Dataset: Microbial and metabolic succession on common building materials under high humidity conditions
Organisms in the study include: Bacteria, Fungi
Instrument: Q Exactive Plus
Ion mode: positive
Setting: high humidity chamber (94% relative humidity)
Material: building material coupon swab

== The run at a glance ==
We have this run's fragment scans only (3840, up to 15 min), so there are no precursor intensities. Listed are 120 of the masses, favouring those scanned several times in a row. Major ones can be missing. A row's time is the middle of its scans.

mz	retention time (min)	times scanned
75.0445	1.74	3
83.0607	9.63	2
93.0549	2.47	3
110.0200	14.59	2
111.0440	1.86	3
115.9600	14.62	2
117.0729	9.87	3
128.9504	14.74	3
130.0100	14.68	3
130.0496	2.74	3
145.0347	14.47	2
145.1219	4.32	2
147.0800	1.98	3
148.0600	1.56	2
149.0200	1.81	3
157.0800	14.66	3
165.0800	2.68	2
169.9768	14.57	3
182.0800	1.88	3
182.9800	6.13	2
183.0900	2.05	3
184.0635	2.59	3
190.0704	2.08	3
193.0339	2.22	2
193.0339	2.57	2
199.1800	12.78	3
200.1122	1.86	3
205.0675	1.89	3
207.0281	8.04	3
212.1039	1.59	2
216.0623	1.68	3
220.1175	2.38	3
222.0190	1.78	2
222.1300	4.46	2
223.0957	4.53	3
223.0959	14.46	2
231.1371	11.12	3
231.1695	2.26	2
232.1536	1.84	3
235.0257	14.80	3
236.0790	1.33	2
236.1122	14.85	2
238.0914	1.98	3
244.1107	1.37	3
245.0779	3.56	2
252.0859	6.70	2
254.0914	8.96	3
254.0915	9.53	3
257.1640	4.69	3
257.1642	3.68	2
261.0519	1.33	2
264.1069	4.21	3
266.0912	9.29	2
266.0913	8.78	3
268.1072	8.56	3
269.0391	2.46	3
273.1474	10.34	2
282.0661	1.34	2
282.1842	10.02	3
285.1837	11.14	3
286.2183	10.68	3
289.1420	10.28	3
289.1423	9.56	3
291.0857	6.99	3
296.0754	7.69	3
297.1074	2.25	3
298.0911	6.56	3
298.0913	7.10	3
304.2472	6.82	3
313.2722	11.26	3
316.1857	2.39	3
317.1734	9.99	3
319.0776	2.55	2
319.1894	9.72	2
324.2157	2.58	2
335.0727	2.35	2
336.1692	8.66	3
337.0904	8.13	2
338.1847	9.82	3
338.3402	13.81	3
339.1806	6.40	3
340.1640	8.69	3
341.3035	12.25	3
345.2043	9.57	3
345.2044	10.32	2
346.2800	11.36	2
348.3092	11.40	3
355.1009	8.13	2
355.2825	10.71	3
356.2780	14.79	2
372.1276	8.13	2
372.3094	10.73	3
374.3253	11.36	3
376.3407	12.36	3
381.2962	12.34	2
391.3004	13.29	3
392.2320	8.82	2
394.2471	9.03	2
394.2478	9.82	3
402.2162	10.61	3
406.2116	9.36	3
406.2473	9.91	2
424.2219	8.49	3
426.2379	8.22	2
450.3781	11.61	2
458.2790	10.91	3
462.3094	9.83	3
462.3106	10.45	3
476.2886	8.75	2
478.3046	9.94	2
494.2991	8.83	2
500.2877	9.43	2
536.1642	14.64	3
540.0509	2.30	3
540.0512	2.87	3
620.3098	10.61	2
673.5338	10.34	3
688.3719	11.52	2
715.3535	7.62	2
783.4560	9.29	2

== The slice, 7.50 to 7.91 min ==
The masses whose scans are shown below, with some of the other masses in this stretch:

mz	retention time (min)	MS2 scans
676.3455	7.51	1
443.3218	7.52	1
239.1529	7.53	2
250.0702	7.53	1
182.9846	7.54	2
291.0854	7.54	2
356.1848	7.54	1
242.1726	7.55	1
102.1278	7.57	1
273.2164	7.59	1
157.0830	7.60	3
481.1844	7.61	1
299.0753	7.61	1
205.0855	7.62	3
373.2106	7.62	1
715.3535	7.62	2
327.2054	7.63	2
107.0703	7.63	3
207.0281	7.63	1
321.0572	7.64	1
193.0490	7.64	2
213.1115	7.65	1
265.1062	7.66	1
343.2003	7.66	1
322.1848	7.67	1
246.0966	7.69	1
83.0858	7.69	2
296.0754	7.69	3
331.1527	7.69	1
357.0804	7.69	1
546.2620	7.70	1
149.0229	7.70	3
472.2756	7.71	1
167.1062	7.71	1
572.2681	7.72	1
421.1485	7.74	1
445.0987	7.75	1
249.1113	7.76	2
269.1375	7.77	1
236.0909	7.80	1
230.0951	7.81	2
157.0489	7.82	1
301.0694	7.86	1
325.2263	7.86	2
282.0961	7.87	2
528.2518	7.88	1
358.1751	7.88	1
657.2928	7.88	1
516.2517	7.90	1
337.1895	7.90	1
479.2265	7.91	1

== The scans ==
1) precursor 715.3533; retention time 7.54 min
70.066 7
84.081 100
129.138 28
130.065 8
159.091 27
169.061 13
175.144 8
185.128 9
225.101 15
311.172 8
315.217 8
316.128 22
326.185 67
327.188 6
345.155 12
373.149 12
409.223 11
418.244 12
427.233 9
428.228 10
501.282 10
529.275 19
Best ion formula, uncertain: C37H47N8O7+.
Assigned peaks: m/z 529.275 C26H37N6O6+; m/z 428.228 C22H30N5O4+; m/z 418.244 C21H32N5O4+; m/z 345.155 C17H21N4O4+; m/z 225.101 C14H13N2O+; m/z 185.128 C9H17N2O2+; m/z 175.144 C8H19N2O2+; m/z 169.061 C7H9N2O3+; m/z 159.091 C10H11N2+; m/z 130.065 C9H8N+; m/z 129.138 C7H17N2+; m/z 84.081 C5H10N+; m/z 70.066 C4H8N+

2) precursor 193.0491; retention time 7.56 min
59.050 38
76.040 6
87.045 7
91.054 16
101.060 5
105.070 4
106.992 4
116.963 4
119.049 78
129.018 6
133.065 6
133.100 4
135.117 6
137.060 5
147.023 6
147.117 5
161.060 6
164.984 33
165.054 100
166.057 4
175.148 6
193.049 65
Ion formula C10H9O4+; adduct and structure open. May be an in-source fragment.
Assigned peaks: m/z 193.049 C10H9O4+ precursor; m/z 165.054 C9H9O3+ loss of CO; m/z 137.060 C8H9O2+ loss of C2O2; m/z 129.018 C5H5O4+ loss of C5H4; m/z 119.049 C8H7O+ loss of C2H2O3; m/z 105.070 C8H9+ loss of C2O4; m/z 91.054 C7H7+

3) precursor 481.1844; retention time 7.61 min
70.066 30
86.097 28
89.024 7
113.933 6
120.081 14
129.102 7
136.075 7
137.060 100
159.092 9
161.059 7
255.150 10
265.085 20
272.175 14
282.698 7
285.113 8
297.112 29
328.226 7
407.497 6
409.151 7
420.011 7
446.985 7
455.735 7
Low-mass fragments fit 159.092 C10H11N2+, 120.081 C8H10N+, 89.024 C3H5O3+, 86.097 C5H12N+, 70.066 C4H8N+. Possible markers: 86.097 (leucine or isoleucine immonium), 70.066 (proline immonium). No formula scored well. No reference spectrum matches.

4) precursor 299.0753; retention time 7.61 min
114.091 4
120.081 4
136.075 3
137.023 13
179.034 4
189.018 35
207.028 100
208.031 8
Best ion formula, uncertain: C13H15O8+.
Assigned peaks: m/z 207.028 C10H7O5+ loss of C3H8O3; m/z 137.023 C7H5O3+

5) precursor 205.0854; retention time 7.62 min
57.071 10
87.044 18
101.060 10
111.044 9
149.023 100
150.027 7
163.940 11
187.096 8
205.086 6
Tentatively Monobutyl phthalate, CCCCOC(=O)c1ccccc1C(=O)O (C12H14O4, [M+H-H2O]+).
Candidates for C12H14O4 [M+H-H2O]+, with the chance of each: 0.64 Monobutyl phthalate, CCCCOC(=O)c1ccccc1C(=O)O; 0.36 something else
Assigned peaks: m/z 205.086 C12H13O3+ precursor; m/z 149.023 C8H5O3+ loss of C4H8; m/z 111.044 C6H7O2+ loss of C6H6O; m/z 101.060 C5H9O2+; m/z 87.044 C4H7O2+; m/z 57.071 C4H9+

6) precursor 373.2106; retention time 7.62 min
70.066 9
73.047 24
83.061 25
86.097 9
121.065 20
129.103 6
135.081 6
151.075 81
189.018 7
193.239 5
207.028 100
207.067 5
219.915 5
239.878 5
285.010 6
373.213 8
Best ion formula, uncertain: C21H29N2O4+. Another ion of the same compound would help confirm this.
Assigned peaks: m/z 373.213 C21H29N2O4+ precursor; m/z 151.075 C9H11O2+; m/z 135.081 C9H11O+; m/z 129.103 C6H13N2O+; m/z 121.065 C8H9O+; m/z 86.097 C5H12N+; m/z 83.061 C4H7N2+; m/z 70.066 C4H8N+

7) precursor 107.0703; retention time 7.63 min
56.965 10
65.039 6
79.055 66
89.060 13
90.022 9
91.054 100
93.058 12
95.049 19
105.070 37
Ion formula C4H11O3+; adduct and structure open. This scan alone may not settle the call. Much of the strong signal is not assigned to this ion.

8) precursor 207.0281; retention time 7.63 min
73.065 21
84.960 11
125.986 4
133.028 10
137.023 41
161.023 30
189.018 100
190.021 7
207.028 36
Ion formula C10H7O5+; adduct and structure open.
Assigned peaks: m/z 207.028 C10H7O5+ precursor; m/z 161.023 C9H5O3+ loss of CH2O2; m/z 137.023 C7H5O3+ loss of C3H2O2; m/z 133.028 C8H5O2+ loss of C2H2O3

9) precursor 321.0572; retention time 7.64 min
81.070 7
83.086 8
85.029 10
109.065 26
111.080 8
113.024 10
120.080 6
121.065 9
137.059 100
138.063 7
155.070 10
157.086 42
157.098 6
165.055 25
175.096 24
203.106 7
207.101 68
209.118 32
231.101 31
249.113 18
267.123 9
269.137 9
Best ion formula, uncertain: C13H14NaO8+. Another ion of the same compound would help confirm this.

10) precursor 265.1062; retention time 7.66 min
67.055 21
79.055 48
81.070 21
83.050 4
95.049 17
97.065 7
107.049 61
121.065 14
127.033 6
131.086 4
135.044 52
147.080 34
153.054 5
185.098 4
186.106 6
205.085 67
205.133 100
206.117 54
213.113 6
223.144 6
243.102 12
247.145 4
Ion formula C14H17O5+; adduct and structure open.
Assigned peaks: m/z 205.085 C12H13O3+ loss of C2H4O2; m/z 153.054 C8H9O3+; m/z 147.080 C10H11O+; m/z 135.044 C8H7O2+; m/z 131.086 C10H11+; m/z 121.065 C8H9O+; m/z 107.049 C7H7O+; m/z 97.065 C6H9O+; m/z 95.049 C6H7O+; m/z 83.050 C5H7O+; m/z 81.070 C6H9+; m/z 79.055 C6H7+; m/z 67.055 C5H7+

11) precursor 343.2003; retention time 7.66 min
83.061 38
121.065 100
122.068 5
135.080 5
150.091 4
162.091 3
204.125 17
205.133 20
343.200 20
Likely formula C20H26N2O3 ([M+H]+, ion C20H27N2O3+).
Assigned peaks: m/z 343.200 C20H27N2O3+ precursor; m/z 205.133 C12H17N2O+; m/z 204.125 C12H16N2O+•; m/z 135.080 C9H11O+; m/z 121.065 C8H9O+; m/z 83.061 C4H7N2+

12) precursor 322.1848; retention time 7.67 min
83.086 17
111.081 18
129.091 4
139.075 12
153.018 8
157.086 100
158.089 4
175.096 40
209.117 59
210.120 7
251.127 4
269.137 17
Likely formula C14H24O7 ([M+NH4]+, ion C14H28NO7+).
Assigned peaks: m/z 269.137 C14H21O5+ loss of 2 H2O + NH3; m/z 251.127 C14H19O4+; m/z 209.117 C12H17O3+; m/z 175.096 C8H15O4+; m/z 157.086 C8H13O3+; m/z 153.018 C7H5O4+; m/z 139.075 C8H11O2+; m/z 129.091 C7H13O2+; m/z 111.081 C7H11O+; m/z 83.086 C6H11+

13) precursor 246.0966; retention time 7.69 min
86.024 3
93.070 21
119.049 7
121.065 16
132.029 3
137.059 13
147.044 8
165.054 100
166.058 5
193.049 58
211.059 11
Likely formula C10H12O6 ([M+NH4]+, ion C10H16NO6+).
Assigned peaks: m/z 211.059 C10H11O5+ loss of H2O + NH3; m/z 193.049 C10H9O4+ loss of 2 H2O + NH3; m/z 165.054 C9H9O3+; m/z 147.044 C9H7O2+; m/z 137.059 C8H9O2+; m/z 121.065 C8H9O+; m/z 119.049 C8H7O+; m/z 93.070 C7H9+

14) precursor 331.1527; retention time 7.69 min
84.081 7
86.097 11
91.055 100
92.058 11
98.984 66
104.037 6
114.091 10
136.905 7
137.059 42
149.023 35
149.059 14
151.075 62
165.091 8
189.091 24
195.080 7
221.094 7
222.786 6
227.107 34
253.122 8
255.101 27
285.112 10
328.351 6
Low-mass fragments fit 114.091 C6H12NO+, 91.055 C7H7+, 86.097 C5H12N+, 84.081 C5H10N+. Possible markers: 91.055 (benzyl or tropylium). No formula scored well. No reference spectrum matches.

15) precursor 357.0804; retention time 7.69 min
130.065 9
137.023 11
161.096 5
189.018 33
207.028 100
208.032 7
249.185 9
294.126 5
Ion formula C15H17O10+; adduct and structure open.
Assigned peaks: m/z 207.028 C10H7O5+; m/z 161.096 C11H13O+; m/z 137.023 C7H5O3+

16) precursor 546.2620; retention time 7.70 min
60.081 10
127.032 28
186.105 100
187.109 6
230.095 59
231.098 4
Low-mass fragments fit 60.081 C3H10N+. Tentative formulas, best first: C28H40N3O6S+, score 0.16. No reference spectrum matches.

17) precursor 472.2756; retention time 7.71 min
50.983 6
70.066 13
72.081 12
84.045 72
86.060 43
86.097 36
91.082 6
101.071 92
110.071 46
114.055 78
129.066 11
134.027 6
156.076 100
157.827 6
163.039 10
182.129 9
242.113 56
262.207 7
Best ion formula, uncertain: C21H38N5O7+.
Assigned peaks: m/z 242.113 C10H16N3O4+; m/z 182.129 C9H16N3O+; m/z 163.039 C9H7O3+; m/z 156.076 C6H10N3O2+; m/z 129.066 C5H9N2O2+; m/z 114.055 C5H8NO2+; m/z 110.071 C5H8N3+; m/z 101.071 C4H9N2O+; m/z 86.097 C5H12N+; m/z 86.060 C4H8NO+; m/z 84.045 C4H6NO+; m/z 72.081 C4H10N+; m/z 70.066 C4H8N+

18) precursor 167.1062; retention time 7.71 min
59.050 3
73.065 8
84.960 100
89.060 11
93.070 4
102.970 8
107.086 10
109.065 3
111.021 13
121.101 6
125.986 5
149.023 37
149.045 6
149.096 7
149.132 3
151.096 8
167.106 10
Likely formula C10H14O2 ([M+H]+, ion C10H15O2+). Much of the strong signal is not assigned to this ion.

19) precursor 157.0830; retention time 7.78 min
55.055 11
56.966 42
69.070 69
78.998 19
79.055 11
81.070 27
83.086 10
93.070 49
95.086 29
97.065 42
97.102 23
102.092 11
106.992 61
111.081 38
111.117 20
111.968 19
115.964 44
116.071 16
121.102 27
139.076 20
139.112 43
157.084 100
Best ion formula, uncertain: C6H14NaO3+. This scan alone may not settle the call. Much of the strong signal is not assigned to this ion.

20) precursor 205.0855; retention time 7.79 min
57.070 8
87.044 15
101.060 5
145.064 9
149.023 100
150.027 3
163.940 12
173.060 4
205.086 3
Ion formula C12H13O3+; adduct and structure open.
Assigned peaks: m/z 205.086 C12H13O3+ precursor; m/z 149.023 C8H5O3+ loss of C4H8; m/z 145.064 C10H9O+ loss of C2H4O2; m/z 101.060 C5H9O2+; m/z 87.044 C4H7O2+; m/z 57.070 C4H9+

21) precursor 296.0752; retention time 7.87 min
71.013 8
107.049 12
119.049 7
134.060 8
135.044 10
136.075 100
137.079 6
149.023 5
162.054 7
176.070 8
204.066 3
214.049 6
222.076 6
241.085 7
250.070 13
Tentatively O=C(O)C(Cc1ccc(O)cc1)NC(=O)C1OC1C(=O)O (C13H13NO7, [M+H]+). Likely class: Carboxylic acids and derivatives.
Candidates for C13H13NO7 [M+H]+, with the chance of each: 0.53 O=C(O)C(Cc1ccc(O)cc1)NC(=O)C1OC1C(=O)O; 0.47 something else
Assigned peaks: m/z 250.070 C12H12NO5+ loss of CH2O2; m/z 222.076 C11H12NO4+ loss of C2H2O3; m/z 214.049 C12H8NO3+; m/z 176.070 C10H10NO2+; m/z 162.054 C9H8NO2+; m/z 149.023 C8H5O3+; m/z 136.075 C8H10NO+; m/z 135.044 C8H7O2+; m/z 134.060 C8H8NO+; m/z 119.049 C8H7O+; m/z 107.049 C7H7O+; m/z 71.013 C3H3O2+

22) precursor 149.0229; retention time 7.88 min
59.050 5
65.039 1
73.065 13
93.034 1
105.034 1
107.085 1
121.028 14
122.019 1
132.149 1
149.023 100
Ion formula C8H5O3+; adduct and structure open. This scan alone may not settle the call.

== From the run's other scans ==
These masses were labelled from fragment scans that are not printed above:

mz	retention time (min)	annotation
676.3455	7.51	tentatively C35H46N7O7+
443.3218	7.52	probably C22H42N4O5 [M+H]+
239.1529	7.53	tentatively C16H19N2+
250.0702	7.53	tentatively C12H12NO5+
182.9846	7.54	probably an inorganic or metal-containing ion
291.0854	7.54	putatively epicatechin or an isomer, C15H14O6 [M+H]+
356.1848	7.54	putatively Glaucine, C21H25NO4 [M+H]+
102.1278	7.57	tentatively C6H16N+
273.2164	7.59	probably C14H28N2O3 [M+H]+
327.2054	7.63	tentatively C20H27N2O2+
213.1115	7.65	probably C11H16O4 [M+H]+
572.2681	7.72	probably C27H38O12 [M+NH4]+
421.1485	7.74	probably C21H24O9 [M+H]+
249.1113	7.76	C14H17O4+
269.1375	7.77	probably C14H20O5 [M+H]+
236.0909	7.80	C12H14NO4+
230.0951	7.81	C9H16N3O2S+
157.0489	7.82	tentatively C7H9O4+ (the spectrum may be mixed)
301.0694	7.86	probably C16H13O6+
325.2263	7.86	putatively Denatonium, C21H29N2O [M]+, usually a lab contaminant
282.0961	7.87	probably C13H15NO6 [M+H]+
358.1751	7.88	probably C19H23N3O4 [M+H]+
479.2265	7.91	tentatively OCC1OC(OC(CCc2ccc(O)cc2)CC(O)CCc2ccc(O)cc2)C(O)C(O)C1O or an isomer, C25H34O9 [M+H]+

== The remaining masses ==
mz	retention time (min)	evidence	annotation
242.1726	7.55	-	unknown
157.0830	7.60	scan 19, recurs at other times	tentatively C6H14NaO3+ (the spectrum may be mixed) (perhaps background, or a peak's tail)
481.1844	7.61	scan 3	unknown
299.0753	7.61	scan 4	tentatively C13H15O8+
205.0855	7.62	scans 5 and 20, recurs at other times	tentatively Monobutyl phthalate, C12H14O4 [M+H-H2O]+, usually a lab contaminant (perhaps background, or a peak's tail)
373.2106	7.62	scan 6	tentatively C21H29N2O4+
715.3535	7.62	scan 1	tentatively C37H47N8O7+
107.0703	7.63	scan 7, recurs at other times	probably C4H11O3+ (the spectrum may be mixed) (perhaps background, or a peak's tail)
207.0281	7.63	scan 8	C10H7O5+
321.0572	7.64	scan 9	tentatively C13H14NaO8+
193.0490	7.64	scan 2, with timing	probably [M+H-2H2O]+ of the molecule that gives 246.0966 (C10H12O6)
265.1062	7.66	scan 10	C14H17O5+
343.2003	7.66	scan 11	probably C20H26N2O3 [M+H]+
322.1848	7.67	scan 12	probably C14H24O7 [M+NH4]+
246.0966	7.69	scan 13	probably C10H12O6 [M+NH4]+
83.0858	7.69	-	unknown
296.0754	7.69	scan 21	tentatively O=C(O)C(Cc1ccc(O)cc1)NC(=O)C1OC1C(=O)O, C13H13NO7 [M+H]+
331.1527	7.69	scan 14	unknown
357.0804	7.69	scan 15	C15H17O10+
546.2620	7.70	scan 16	unknown
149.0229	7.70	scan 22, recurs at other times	probably C8H5O3+ (perhaps background, or a peak's tail)
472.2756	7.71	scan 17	tentatively C21H38N5O7+
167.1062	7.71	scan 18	probably C10H14O2 [M+H]+ (the spectrum may be mixed)
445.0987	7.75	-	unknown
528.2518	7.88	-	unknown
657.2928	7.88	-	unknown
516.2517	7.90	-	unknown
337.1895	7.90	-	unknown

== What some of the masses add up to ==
- At 7.69 min, 2 masses probably come from one molecule, C10H12O6: 246.0966 [M+NH4]+ and 193.0490 [M+H-2H2O]+.